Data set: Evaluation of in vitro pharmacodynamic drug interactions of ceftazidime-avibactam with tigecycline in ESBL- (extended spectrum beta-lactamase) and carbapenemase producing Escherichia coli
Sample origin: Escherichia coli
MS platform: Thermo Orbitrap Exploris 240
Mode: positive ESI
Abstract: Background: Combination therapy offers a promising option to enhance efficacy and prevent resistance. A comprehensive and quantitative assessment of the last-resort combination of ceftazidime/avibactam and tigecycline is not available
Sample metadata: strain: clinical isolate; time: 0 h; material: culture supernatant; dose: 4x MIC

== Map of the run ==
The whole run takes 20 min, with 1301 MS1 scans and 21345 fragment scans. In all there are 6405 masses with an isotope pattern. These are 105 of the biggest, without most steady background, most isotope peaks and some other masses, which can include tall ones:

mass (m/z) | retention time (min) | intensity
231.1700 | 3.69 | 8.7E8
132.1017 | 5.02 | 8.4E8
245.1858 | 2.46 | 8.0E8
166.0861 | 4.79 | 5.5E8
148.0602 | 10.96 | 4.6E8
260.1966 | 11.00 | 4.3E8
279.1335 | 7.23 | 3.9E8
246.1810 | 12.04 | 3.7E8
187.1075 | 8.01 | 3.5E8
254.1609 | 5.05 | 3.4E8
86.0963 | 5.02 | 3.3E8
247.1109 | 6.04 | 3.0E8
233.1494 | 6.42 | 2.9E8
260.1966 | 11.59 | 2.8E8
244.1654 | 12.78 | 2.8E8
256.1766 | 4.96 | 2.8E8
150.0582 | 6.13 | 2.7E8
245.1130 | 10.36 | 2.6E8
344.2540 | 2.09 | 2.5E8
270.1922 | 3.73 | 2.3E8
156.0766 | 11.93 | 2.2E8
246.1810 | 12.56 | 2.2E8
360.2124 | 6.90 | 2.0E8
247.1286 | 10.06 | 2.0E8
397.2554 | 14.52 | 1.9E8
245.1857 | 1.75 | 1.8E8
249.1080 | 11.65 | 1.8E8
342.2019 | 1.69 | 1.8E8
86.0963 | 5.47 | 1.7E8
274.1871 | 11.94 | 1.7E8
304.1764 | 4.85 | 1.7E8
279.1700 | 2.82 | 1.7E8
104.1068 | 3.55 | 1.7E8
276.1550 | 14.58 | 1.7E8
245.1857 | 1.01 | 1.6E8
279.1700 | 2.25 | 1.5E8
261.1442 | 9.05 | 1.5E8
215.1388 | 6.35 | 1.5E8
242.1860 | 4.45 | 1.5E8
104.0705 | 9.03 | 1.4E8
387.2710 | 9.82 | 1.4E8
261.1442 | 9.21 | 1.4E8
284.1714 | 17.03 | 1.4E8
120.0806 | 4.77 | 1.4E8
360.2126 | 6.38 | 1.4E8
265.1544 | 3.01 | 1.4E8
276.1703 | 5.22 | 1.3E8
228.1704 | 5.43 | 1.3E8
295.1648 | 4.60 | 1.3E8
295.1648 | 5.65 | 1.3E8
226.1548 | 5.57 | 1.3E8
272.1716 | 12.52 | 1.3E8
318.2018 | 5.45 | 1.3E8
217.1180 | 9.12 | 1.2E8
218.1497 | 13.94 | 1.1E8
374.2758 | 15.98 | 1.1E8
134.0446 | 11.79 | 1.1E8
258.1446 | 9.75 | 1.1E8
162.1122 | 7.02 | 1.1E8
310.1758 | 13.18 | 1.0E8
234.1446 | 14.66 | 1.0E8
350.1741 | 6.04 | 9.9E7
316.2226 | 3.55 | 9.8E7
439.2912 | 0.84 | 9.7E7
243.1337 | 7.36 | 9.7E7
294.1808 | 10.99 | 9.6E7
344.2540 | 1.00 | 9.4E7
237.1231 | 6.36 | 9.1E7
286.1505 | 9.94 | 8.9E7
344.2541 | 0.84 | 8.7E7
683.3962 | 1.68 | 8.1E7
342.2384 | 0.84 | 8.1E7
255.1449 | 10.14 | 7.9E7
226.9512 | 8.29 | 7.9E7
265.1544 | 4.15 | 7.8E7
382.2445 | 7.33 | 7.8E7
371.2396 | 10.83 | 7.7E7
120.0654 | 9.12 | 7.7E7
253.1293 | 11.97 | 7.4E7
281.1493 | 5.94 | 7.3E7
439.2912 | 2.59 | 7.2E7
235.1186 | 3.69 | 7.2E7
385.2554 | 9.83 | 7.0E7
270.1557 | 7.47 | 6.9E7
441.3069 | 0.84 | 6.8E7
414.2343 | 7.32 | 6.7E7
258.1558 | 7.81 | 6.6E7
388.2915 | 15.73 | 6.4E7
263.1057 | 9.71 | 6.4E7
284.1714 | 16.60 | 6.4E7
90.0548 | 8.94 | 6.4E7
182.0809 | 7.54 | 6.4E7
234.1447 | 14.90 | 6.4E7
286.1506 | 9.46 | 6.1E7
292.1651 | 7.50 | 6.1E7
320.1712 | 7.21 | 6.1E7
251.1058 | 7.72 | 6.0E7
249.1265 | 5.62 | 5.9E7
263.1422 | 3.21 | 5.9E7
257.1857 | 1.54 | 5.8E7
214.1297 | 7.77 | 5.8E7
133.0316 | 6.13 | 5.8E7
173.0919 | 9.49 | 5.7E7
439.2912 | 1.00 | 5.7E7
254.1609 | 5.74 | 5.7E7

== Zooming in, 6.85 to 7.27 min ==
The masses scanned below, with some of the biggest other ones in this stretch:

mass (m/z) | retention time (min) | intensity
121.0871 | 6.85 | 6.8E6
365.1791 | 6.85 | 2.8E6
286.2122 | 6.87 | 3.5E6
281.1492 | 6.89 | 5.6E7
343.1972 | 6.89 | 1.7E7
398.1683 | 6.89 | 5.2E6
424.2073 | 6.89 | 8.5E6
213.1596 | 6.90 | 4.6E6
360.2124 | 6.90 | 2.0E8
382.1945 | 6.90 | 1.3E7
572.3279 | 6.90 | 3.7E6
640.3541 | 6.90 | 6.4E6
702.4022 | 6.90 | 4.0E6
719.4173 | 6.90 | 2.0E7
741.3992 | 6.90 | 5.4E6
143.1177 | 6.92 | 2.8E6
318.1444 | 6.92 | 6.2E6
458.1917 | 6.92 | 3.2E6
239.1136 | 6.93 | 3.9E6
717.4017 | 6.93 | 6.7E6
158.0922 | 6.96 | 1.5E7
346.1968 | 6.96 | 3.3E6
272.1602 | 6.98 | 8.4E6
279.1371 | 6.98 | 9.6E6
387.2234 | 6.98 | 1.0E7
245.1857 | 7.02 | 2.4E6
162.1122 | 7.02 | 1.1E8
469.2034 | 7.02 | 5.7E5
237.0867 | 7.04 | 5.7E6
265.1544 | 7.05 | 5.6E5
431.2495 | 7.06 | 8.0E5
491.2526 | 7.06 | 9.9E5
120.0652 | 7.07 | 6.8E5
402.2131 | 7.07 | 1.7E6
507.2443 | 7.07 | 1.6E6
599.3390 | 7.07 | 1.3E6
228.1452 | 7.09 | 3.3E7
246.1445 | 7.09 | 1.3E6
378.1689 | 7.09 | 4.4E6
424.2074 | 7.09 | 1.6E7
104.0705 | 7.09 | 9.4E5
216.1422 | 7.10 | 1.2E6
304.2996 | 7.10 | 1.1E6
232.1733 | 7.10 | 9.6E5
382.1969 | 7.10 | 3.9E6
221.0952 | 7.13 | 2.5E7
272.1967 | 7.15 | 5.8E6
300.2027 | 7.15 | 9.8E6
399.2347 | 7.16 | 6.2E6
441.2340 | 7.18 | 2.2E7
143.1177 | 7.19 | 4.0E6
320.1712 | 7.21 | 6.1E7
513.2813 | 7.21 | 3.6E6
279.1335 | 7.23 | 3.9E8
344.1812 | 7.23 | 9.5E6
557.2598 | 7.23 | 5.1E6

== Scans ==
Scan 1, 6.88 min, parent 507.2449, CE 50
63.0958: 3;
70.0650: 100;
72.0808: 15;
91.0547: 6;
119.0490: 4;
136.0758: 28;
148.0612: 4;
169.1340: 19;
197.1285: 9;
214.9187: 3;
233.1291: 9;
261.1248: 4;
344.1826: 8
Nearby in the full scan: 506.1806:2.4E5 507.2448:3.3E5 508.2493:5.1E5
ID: Fragments with one fitting formula: 136.0758 C8H10NO+, 72.0808 C4H10N+, 70.0650 C4H8N+. Formula: undetermined. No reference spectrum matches.

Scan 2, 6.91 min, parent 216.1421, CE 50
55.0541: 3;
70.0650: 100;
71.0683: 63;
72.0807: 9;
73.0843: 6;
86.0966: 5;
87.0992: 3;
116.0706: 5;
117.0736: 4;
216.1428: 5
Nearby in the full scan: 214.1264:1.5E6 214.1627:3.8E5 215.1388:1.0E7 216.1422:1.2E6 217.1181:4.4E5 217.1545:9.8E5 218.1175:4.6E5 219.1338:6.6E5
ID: Likely H-Pro-Val-OH, CC(C)C(NC(=O)C1CCCN1)C(=O)O or a close isomer (C10H18N2O3, [M+H]+). The selected precursor is its M+1 isotope peak. Confidence 0.73.

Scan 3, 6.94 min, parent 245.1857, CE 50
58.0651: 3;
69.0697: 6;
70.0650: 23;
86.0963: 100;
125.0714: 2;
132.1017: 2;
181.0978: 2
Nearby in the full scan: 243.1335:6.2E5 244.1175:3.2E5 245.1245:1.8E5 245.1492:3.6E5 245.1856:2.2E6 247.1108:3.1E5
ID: Tentatively H-Leu-Ile-OH, CCC(C)C(NC(=O)C(N)CC(C)C)C(=O)O or a related isomer (C12H24N2O3, [M+H]+). Confidence 0.57.
Annotated peaks: 69.0697 C5H9+; 70.0650 C4H8N+; 86.0963 C5H12N+

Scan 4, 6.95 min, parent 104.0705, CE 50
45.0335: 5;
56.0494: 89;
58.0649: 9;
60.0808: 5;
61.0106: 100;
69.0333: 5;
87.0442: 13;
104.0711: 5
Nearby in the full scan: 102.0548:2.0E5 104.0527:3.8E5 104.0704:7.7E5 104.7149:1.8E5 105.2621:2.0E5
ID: Ion C4H10NO2+, likely [M+H]+ of C4H9NO2; structure open. Confidence 0.86.
Annotated peaks: 45.0335 C2H5O+; 56.0494 C3H6N+; 58.0649 C3H8N+; 60.0808 C3H10N+; 69.0333 C4H5O+; 87.0442 C4H7O2+; 104.0711 C4H10NO2+ precursor
Structure candidates for C4H9NO2 [M+H]+, most likely first: (3-aminooxetan-3-yl)methanol, NC1(CO)COC1, p=0.11; not listed, p=0.89

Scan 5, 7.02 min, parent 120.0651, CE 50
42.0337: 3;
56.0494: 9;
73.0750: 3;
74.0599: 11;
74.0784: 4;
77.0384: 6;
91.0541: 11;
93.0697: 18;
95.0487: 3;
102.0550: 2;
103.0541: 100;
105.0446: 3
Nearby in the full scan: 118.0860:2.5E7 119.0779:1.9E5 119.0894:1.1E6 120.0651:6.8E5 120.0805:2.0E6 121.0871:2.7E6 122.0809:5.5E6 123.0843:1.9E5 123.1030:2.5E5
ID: Ion formula C4H10NO3+; adduct and structure open. The spectrum may be mixed.

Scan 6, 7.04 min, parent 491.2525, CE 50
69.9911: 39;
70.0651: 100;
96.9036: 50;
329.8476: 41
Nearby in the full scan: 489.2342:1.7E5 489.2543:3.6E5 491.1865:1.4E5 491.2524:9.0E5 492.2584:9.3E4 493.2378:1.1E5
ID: Tentative composition C21H37N4O9+. The selected precursor is its M+2 isotope peak.

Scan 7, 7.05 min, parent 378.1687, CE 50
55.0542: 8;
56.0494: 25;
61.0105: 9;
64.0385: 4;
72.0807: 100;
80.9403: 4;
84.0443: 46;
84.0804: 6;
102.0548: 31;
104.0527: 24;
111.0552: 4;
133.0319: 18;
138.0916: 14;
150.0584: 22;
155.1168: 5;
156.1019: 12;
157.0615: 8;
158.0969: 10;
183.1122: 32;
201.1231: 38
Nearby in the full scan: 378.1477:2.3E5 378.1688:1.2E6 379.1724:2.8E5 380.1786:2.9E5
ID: Tentatively Glu-Val-Met, CSCCC(NC(=O)C(NC(=O)C(N)CCC(=O)O)C(C)C)C(=O)O or a related isomer (C15H27N3O6S, [M+H]+). Confidence 0.52.
Annotated peaks: 55.0542 C4H7+; 56.0494 C3H6N+; 61.0105 C2H5S+; 72.0807 C4H10N+; 84.0443 C4H6NO+; 84.0804 C5H10N+; 102.0548 C4H8NO2+; 104.0527 C4H10NS+; 133.0319 C5H9O2S+; 138.0916 C8H12NO+; 150.0584 C5H12NO2S+; 155.1168 C8H15N2O+; 156.1019 C8H14NO2+; 157.0615 C6H9N2O3+; 158.0969 C11H12N+; 183.1122 C9H15N2O2+; 201.1231 C9H17N2O3+

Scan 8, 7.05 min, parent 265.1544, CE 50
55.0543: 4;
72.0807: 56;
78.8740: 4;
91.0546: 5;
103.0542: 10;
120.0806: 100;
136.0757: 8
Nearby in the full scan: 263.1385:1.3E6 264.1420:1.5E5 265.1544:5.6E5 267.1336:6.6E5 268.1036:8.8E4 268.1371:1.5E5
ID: Likely Phenylalanylvaline, CC(C)C(NC(=O)C(N)Cc1ccccc1)C(=O)O or a close isomer (C14H20N2O3, [M+H]+). Confidence 0.78.
Annotated peaks: 55.0543 C4H7+; 72.0807 C4H10N+; 91.0546 C7H7+; 103.0542 C8H7+; 120.0806 C8H10N+; 136.0757 C8H10NO+

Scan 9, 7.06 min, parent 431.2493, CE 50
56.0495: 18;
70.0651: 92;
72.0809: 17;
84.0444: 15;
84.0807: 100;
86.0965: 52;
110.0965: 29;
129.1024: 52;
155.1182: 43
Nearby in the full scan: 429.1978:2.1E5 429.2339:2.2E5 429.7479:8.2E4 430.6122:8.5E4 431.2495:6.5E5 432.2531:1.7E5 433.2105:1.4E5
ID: Tentative composition C19H35N4O7+. Confidence 0.57.
Annotated peaks: 56.0495 C3H6N+; 70.0651 C4H8N+; 72.0809 C4H10N+; 84.0444 C4H6NO+; 84.0807 C5H10N+; 86.0965 C5H12N+; 110.0965 C7H12N+; 129.1024 C6H13N2O+; 155.1182 C8H15N2O+

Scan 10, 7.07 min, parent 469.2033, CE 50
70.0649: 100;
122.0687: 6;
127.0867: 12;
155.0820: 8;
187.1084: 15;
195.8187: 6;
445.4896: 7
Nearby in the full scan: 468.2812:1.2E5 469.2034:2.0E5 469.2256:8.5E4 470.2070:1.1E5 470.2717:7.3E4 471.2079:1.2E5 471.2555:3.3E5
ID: Fragments with one fitting formula: 127.0867 C6H11N2O+, 70.0649 C4H8N+. Formula: undetermined. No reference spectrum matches.

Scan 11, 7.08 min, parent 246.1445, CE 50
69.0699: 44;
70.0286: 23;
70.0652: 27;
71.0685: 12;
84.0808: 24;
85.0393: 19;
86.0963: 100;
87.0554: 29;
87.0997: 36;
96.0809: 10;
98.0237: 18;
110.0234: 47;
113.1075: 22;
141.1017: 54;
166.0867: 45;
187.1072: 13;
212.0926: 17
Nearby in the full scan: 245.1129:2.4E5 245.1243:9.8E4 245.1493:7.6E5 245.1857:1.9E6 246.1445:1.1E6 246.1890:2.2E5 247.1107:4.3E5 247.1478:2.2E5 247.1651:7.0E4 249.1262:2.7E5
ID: Tentatively Asn-Leu, CC(C)CC(NC(=O)C(N)CC(N)=O)C(=O)O or a related isomer (C10H19N3O4, [M+H]+). Confidence 0.58.
Annotated peaks: 69.0699 C5H9+; 70.0286 C3H4NO+; 70.0652 C4H8N+; 84.0808 C5H10N+; 85.0393 C3H5N2O+; 86.0963 C5H12N+; 87.0554 C3H7N2O+; 96.0809 C6H10N+; 98.0237 C4H4NO2+; 110.0234 C5H4NO2+; 113.1075 C6H13N2+; 141.1017 C7H13N2O+; 166.0867 C9H12NO2+; 187.1072 C8H15N2O3+

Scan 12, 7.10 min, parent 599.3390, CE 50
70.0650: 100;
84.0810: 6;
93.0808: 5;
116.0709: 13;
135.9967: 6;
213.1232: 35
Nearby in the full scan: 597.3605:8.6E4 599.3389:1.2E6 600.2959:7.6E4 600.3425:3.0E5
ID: Fragments with one fitting formula: 116.0709 C5H10NO2+, 84.0810 C5H10N+, 70.0650 C4H8N+. Formula: undetermined. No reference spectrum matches.

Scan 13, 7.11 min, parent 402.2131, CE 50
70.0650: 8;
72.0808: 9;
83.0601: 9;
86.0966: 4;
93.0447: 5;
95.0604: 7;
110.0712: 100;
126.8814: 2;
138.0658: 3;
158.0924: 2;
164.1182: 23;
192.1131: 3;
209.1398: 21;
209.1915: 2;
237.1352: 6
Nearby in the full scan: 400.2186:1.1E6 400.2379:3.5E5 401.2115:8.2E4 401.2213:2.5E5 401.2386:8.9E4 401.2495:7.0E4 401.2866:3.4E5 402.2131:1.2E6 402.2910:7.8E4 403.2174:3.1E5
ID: Likely CC(C)C(NC(=O)C(N)Cc1cnc[nH]1)C(=O)NC(Cc1ccccc1)C(=O)O or a close isomer (C20H27N5O4, [M+H]+). Confidence 0.76.
Annotated peaks: 70.0650 C4H8N+; 72.0808 C4H10N+; 83.0601 C4H7N2+; 93.0447 C5H5N2+; 95.0604 C5H7N2+; 110.0712 C5H8N3+; 164.1182 C9H14N3+; 209.1398 C10H17N4O+; 237.1352 C11H17N4O2+

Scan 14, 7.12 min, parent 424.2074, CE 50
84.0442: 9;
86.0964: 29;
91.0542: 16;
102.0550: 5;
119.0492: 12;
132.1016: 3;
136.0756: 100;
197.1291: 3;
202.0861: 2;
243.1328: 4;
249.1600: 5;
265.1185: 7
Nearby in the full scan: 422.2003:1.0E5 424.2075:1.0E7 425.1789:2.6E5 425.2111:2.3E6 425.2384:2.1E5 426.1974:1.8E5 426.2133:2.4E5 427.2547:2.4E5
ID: Tentatively Tyr-Ile-Glu, CCC(C)C(NC(=O)C(N)Cc1ccc(O)cc1)C(=O)NC(CCC(=O)O)C(=O)O or a related isomer (C20H29N3O7, [M+H]+). Confidence 0.53.
Annotated peaks: 84.0442 C4H6NO+; 86.0964 C5H12N+; 91.0542 C7H7+; 102.0550 C4H8NO2+; 119.0492 C8H7O+; 136.0756 C8H10NO+; 249.1600 C14H21N2O2+; 265.1185 C13H17N2O4+

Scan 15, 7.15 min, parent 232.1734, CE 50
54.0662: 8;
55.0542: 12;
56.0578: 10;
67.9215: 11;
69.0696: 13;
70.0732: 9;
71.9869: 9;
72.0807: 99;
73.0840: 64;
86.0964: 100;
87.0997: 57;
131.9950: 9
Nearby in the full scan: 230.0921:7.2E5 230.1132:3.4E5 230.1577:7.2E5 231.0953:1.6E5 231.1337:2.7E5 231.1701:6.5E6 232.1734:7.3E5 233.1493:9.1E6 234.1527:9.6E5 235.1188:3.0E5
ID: Tentatively ValylIsoleucine, CCC(C)C(NC(=O)C(N)C(C)C)C(=O)O or a related isomer (C11H22N2O3, [M+H]+). The selected precursor is its M+1 isotope peak. Confidence 0.51.

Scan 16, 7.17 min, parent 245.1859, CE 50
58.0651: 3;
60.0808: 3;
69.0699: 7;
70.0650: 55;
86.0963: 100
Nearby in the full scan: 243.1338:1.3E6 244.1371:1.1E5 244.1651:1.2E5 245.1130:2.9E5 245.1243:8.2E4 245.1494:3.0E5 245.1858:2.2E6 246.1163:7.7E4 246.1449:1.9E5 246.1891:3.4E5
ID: Tentatively H-Leu-Ile-OH, CCC(C)C(NC(=O)C(N)CC(C)C)C(=O)O or a related isomer (C12H24N2O3, [M+H]+). Confidence 0.57.
Annotated peaks: 69.0699 C5H9+; 70.0650 C4H8N+; 86.0963 C5H12N+

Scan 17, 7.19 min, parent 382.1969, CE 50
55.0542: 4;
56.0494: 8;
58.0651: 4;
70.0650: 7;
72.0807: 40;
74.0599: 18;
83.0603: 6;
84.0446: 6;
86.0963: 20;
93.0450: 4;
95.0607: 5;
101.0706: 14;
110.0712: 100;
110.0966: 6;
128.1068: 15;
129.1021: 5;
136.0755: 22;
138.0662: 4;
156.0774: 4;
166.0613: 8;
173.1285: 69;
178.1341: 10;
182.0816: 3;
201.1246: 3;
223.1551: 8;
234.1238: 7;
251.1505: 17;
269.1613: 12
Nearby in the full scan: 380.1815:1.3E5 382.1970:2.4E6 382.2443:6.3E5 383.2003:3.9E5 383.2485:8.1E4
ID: Tentatively Thr-Val-Tyr, CC(C)C(NC(=O)C(N)C(C)O)C(=O)NC(Cc1ccc(O)cc1)C(=O)O or a related isomer (C18H27N3O6, [M+H]+). Confidence 0.52.
Annotated peaks: 55.0542 C4H7+; 56.0494 C3H6N+; 70.0650 C4H8N+; 72.0807 C4H10N+; 74.0599 C3H8NO+; 83.0603 C4H7N2+; 84.0446 C4H6NO+; 86.0963 C5H12N+; 95.0607 C5H7N2+; 101.0706 C4H9N2O+; 110.0712 C5H8N3+; 110.0966 C7H12N+; 128.1068 C7H14NO+; 129.1021 C6H13N2O+; 136.0755 C8H10NO+; 138.0662 C6H8N3O+; 166.0613 C7H8N3O2+; 173.1285 C8H17N2O2+; 178.1341 C10H16N3+; 234.1238 C12H16N3O2+; 251.1505 C14H21NO3+•; 269.1613 C14H23NO4+•
Structure candidates for C18H27N3O6 [M+H]+, most likely first: Thr-Val-Tyr, CC(C)C(NC(=O)C(N)C(C)O)C(=O)NC(Cc1ccc(O)cc1)C(=O)O, p=0.36; not listed, p=0.64

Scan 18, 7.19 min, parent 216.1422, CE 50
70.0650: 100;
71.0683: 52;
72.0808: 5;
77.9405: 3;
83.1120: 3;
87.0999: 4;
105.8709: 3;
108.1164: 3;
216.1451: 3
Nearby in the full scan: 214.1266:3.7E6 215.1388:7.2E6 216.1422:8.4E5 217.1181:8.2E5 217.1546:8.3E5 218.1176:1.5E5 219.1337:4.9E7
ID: Likely H-Pro-Val-OH, CC(C)C(NC(=O)C1CCCN1)C(=O)O or a close isomer (C10H18N2O3, [M+H]+). The selected precursor is its M+1 isotope peak. Confidence 0.73.

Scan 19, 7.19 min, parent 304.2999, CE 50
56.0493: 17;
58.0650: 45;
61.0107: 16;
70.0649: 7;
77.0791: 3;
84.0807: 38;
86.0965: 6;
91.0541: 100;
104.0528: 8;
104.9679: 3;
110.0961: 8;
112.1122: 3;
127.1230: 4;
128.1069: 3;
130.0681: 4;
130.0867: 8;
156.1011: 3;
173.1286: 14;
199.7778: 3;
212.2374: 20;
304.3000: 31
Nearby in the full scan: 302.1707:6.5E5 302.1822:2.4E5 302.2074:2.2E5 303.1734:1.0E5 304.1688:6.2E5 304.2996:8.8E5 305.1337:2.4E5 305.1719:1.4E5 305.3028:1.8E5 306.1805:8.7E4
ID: Likely Benzododecinium, CCCCCCCCCCCC[N+](C)(C)Cc1ccccc1 or a close isomer (C21H38N, [M]+). Confidence 0.89. Class: Benzene and substituted derivatives.
Annotated peaks: 56.0493 C3H6N+; 58.0650 C3H8N+; 70.0649 C4H8N+; 84.0807 C5H10N+; 86.0965 C5H12N+; 91.0541 C7H7+; 110.0961 C7H12N+; 212.2374 C14H30N+; 304.3000 C21H38N+ precursor

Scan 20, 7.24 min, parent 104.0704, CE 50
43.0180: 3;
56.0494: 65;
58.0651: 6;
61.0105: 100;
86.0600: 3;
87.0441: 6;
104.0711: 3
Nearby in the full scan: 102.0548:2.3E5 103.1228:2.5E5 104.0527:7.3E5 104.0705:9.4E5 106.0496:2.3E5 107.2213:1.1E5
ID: Ion C4H10NO2+, likely [M+H]+ of C4H9NO2; structure open. Much of the strong signal is not assigned to this ion.

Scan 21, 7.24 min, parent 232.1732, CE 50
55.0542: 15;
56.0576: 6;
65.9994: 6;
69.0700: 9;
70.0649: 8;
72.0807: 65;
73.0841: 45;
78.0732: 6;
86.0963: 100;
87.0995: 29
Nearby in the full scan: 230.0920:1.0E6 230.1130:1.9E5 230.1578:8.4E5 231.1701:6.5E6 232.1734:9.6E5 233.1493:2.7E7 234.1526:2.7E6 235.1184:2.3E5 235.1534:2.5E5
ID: Tentatively ValylIsoleucine, CCC(C)C(NC(=O)C(N)C(C)C)C(=O)O or a related isomer (C11H22N2O3, [M+H]+). The selected precursor is its M+1 isotope peak. Confidence 0.51.

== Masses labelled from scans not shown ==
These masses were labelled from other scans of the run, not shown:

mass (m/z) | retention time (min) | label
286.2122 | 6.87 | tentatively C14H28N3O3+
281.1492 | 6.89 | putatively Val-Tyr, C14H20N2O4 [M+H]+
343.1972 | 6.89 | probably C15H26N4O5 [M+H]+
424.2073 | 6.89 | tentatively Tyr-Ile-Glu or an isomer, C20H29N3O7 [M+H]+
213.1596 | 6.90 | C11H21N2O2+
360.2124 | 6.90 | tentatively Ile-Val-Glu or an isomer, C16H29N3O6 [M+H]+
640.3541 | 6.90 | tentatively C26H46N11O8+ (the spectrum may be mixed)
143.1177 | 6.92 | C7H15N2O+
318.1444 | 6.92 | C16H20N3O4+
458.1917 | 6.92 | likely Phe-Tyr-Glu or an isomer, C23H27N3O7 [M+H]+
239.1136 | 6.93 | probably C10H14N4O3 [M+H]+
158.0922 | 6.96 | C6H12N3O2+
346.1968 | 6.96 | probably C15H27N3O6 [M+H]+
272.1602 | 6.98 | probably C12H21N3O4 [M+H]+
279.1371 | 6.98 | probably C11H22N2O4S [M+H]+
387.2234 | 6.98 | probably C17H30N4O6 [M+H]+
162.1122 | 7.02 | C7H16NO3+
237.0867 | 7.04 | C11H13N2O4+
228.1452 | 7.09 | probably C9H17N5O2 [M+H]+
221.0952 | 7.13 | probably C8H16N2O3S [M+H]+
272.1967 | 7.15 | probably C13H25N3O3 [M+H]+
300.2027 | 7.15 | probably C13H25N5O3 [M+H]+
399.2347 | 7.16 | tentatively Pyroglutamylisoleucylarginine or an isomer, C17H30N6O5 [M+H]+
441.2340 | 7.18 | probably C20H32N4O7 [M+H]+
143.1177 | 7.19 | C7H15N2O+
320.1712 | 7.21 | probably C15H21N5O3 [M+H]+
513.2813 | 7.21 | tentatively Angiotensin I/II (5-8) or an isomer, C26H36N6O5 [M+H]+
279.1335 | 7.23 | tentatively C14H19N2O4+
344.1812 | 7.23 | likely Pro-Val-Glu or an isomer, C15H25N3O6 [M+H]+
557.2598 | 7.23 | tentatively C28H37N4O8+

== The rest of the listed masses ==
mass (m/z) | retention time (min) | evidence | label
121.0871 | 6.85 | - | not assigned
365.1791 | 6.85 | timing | probably [M+Na]+ of the molecule that gives 343.1972 (C15H26N4O5)
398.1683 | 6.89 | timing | probably [M+K]+ of the molecule that gives 360.2124 (tentatively Ile-Val-Glu or an isomer)
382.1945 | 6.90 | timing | probably [M+Na]+ of the molecule that gives 360.2124 (tentatively Ile-Val-Glu or an isomer)
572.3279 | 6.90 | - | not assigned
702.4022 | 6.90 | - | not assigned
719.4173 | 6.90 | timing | probably [2M+H]+ of the molecule that gives 360.2124 (tentatively Ile-Val-Glu or an isomer)
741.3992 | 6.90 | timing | probably [2M+Na]+ of the molecule that gives 360.2124 (tentatively Ile-Val-Glu or an isomer)
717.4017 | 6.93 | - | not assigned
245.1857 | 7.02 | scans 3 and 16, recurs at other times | tentatively H-Leu-Ile-OH or an isomer, C12H24N2O3 [M+H]+ (perhaps background, or a peak's tail)
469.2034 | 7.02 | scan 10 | not assigned
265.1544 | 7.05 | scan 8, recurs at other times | likely Phenylalanylvaline or an isomer, C14H20N2O3 [M+H]+ (perhaps background, or a peak's tail)
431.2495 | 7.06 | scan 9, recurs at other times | tentatively C19H35N4O7+ (perhaps background, or a peak's tail)
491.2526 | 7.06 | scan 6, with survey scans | probably an isotope peak of 489.2550
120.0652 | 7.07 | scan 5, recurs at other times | probably C4H10NO3+ (the spectrum may be mixed) (perhaps background, or a peak's tail)
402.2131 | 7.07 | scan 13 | likely CC(C)C(NC(=O)C(N)Cc1cnc[nH]1)C(=O)NC(Cc1ccccc1)C(=O)O or an isomer, C20H27N5O4 [M+H]+
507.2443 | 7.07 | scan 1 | not assigned
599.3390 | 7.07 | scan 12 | not assigned
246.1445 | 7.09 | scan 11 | tentatively Asn-Leu or an isomer, C10H19N3O4 [M+H]+
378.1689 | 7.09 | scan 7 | tentatively Glu-Val-Met or an isomer, C15H27N3O6S [M+H]+
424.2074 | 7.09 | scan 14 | tentatively Tyr-Ile-Glu or an isomer, C20H29N3O7 [M+H]+
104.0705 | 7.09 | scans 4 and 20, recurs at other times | probably C4H9NO2 [M+H]+ (perhaps background, or a peak's tail)
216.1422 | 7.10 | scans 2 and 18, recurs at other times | perhaps an isotope peak of C10H19N2O3+ (perhaps background, or a peak's tail)
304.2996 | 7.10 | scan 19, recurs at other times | likely Benzododecinium or an isomer, C21H38N [M]+, usually a lab contaminant (perhaps background, or a peak's tail)
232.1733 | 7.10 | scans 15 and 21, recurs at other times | perhaps an isotope peak of C11H23N2O3+ (perhaps background, or a peak's tail)
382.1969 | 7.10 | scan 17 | tentatively Thr-Val-Tyr or an isomer, C18H27N3O6 [M+H]+

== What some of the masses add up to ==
- At 6.89 min, 2 masses probably come from one molecule, C15H26N4O5: 343.1972 [M+H]+ and 365.1791 [M+Na]+.
- At 6.90 min, 5 masses probably come from one molecule, tentatively Ile-Val-Glu or an isomer (C16H29N3O6): 360.2124 [M+H]+, 382.1945 [M+Na]+, 398.1683 [M+K]+, 719.4173 [2M+H]+ and 741.3992 [2M+Na]+.